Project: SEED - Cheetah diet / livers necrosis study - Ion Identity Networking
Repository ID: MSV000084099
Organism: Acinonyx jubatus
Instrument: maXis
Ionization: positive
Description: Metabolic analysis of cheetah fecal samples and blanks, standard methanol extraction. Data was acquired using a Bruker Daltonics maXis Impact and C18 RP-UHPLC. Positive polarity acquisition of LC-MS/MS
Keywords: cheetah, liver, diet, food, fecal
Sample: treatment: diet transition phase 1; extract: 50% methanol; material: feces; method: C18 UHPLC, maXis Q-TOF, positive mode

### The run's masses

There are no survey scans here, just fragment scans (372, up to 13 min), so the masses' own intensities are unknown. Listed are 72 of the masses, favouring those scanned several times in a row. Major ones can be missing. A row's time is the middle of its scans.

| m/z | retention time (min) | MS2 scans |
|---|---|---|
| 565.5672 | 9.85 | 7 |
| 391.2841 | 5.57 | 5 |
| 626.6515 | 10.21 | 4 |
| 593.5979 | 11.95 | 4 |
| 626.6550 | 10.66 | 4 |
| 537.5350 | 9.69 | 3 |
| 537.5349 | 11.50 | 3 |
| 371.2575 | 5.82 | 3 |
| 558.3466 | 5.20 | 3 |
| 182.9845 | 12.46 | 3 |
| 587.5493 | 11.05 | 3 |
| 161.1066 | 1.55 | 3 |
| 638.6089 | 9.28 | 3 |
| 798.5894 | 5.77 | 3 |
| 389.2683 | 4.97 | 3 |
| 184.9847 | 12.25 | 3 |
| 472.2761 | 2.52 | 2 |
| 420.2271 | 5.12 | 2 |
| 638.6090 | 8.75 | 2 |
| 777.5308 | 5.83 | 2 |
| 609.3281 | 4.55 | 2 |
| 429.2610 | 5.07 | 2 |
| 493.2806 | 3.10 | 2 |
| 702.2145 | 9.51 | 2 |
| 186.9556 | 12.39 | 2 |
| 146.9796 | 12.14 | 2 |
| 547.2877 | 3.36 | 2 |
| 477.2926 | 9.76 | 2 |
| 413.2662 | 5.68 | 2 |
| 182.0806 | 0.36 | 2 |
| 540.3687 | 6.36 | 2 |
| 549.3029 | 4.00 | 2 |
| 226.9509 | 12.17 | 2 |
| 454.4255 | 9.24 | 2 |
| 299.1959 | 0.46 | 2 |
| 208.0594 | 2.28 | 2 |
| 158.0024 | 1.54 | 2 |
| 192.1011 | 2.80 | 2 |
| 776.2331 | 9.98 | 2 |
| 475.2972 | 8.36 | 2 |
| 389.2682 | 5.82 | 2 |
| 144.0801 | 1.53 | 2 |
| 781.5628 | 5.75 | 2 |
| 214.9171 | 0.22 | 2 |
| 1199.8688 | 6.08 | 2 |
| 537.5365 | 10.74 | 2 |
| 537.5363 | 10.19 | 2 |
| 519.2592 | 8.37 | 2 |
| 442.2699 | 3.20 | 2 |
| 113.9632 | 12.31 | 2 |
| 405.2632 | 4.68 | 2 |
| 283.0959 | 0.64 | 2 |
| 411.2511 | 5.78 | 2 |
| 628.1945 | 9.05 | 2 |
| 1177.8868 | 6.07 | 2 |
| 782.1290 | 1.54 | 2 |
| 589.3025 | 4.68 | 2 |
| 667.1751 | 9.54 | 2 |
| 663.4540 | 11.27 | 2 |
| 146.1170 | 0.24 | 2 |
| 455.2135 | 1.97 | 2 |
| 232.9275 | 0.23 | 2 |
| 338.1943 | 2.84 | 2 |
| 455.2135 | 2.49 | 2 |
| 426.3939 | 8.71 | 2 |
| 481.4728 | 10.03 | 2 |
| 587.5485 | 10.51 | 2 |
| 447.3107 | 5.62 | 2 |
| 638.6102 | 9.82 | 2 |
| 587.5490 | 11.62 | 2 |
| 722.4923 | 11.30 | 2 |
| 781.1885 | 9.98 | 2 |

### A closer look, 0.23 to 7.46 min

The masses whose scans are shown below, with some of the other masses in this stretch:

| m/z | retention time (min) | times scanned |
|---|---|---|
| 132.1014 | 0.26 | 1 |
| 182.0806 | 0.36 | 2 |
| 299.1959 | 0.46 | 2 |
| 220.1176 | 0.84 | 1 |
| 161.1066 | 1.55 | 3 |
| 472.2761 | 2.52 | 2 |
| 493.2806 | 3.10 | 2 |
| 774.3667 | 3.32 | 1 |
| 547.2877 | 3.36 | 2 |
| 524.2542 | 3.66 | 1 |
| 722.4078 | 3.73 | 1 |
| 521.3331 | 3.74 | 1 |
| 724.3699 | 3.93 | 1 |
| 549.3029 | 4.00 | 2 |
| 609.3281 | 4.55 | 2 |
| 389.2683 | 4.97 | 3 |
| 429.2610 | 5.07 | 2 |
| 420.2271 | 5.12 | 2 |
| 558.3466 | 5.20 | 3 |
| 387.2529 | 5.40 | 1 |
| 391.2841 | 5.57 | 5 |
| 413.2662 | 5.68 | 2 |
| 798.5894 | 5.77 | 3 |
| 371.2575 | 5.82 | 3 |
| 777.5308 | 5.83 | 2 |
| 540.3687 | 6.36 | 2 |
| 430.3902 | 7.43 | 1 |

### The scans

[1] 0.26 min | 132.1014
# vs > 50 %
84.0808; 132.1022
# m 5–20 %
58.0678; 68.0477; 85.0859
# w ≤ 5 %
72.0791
The ion is C6H14NO2+.
Peak formulas, by exact mass:
- 132.1022 precursor
- 84.0808 C5H10N+
Candidates for C6H13NO2 [M+H]+, with the chance of each:
- 4-(2-Hydroxyethyl)morpholine, OCCN1CCOCC1 13%
- Leucine, CC(C)CC(N)C(=O)O 7%
- other 80%

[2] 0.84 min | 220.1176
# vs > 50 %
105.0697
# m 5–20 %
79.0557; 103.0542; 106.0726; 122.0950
The ion is C9H18NO5+. Class: Organooxygen compounds.
Peak formulas, by exact mass:
- 105.0697 C8H9+
- 103.0542 C8H7+

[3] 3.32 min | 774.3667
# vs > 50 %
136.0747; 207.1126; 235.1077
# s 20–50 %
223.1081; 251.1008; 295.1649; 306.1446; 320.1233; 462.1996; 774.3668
Ion C36H52N7O12+, likely [M+H]+ of C36H51N7O12; structure open. Class: Polypeptides.
Peak formulas, by exact mass:
- 774.3668 precursor
- 251.1008 C12H15N2O4+
- 235.1077 C12H15N2O3+
- 223.1081 C11H15N2O3+
- 207.1126 C11H15N2O2+
- 136.0747 C8H10NO+
Candidates for C36H51N7O12 [M+H]+, with the chance of each:
- CC(C)CC(NC(=O)C(Cc1ccc(O)cc1)NC(=O)C(CO)NC(=O)C(CO)NC(=O)C(C)NC(=O)C(C)NC(=O)C(N)Cc1ccc(O)cc1)C(=O)O (in silico) 15%
- other 85%

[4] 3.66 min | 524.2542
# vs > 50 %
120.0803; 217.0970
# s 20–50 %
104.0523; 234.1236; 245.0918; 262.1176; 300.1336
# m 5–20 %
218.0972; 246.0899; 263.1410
Ion C24H38N5O6S+, likely [M+H]+ of C24H37N5O6S; structure open. Class: Polypeptides.
Peak formulas, by exact mass:
- 262.1176 C13H16N3O3+
- 234.1236 C12H16N3O2+
- 217.0970 C12H13N2O2+
- 120.0803 C8H10N+
- 104.0523 C4H10NS+
Candidates for C24H37N5O6S [M+H]+, with the chance of each:
- CCC(C)C(NC(=O)C(CCSC)NC(=O)C(CC(N)=O)NC(=O)C(N)Cc1ccccc1)C(=O)O (in silico) 9%
- CSCCC(NC(=O)C(CC(N)=O)NC(=O)C(N)Cc1ccccc1)C(=O)NC(CC(C)C)C(=O)O (in silico) 5%
- other 86%

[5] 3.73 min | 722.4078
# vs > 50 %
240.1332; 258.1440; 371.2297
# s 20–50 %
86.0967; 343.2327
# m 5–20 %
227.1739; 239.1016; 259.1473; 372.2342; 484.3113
Ion C34H56N7O10+, likely [M+H]+ of C34H55N7O10; structure open. Class: Polypeptides.
Peak formulas, by exact mass:
- 343.2327 C16H31N4O4+
- 240.1332 C11H18N3O3+
- 239.1016 C11H15N2O4+
- 227.1739 C12H23N2O2+
- 86.0967 C5H12N+

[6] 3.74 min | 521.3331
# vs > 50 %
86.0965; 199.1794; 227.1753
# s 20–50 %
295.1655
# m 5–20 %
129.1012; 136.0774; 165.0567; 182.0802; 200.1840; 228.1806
Ion C27H45N4O6+, likely [M+H]+ of C27H44N4O6; structure open. Class: Polypeptides.
Peak formulas, by exact mass:
- 295.1655 C15H23N2O4+
- 227.1753 C12H23N2O2+
- 199.1794 C11H23N2O+
- 182.0802 C9H12NO3+
- 129.1012 C6H13N2O+
- 86.0965 C5H12N+

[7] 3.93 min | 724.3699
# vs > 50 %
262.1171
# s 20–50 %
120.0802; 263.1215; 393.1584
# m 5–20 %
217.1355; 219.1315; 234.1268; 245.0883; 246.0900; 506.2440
Ion C33H54N7O9S+, likely [M+H]+ of C33H53N7O9S; structure open. Class: Carboxylic acids and derivatives.
Peak formulas, by exact mass:
- 506.2440 C24H36N5O5S+
- 262.1171 C13H16N3O3+
- 245.0883 C8H13N4O5+
- 217.1355 C10H21N2OS+
- 120.0802 C8H10N+

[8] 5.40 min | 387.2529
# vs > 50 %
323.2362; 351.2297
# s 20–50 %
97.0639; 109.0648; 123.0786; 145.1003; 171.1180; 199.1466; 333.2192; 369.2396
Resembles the [M+H-H2O]+ spectrum of 12-Ketolithocholic acid (CC(CCC(=O)O)C1CCC2C3CCC4CC(O)CCC4(C)C3CC(=O)C12C, m/z 373.2737); the precursor differs by +O -H2. Ion formula C24H35O4+. The scaffold is a hypothesis.
Peak formulas, by exact mass:
- 369.2396 C24H33O3+
- 351.2297 C24H31O2+
- 333.2192 C24H29O+
- 323.2362 C23H31O+
- 199.1466 C15H19+
- 145.1003 C11H13+

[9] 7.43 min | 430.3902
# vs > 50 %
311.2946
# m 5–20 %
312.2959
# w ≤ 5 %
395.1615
The ion is C25H52NO4+.
Peak formulas, by exact mass:
- 311.2946 C20H39O2+

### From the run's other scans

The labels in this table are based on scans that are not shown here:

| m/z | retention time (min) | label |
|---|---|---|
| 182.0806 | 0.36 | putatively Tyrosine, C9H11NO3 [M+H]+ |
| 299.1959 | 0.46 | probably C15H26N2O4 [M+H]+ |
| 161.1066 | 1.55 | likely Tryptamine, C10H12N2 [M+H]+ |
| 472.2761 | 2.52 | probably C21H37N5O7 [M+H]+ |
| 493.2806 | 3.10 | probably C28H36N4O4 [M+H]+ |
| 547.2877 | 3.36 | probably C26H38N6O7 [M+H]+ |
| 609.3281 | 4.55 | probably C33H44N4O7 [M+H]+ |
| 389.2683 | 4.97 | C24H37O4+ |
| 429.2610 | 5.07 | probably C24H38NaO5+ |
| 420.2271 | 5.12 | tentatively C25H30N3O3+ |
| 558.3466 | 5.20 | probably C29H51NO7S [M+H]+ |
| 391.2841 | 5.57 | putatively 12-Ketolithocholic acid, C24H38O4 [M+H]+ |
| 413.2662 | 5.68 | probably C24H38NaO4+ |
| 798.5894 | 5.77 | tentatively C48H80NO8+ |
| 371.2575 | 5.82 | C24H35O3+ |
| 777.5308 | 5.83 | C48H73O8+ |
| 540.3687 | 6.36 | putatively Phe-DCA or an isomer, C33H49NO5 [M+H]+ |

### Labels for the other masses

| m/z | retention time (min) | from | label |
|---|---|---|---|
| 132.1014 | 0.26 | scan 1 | C6H14NO2+ |
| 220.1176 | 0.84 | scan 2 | C9H18NO5+ |
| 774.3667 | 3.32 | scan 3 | probably C36H51N7O12 [M+H]+ |
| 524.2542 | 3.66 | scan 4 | probably C24H37N5O6S [M+H]+ |
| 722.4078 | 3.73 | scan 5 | probably C34H55N7O10 [M+H]+ |
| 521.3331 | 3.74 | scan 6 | probably C27H44N4O6 [M+H]+ |
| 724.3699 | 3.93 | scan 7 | probably C33H53N7O9S [M+H]+ |
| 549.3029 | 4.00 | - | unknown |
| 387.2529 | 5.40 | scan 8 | C24H35O4+ |
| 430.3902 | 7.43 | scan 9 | C25H52NO4+ |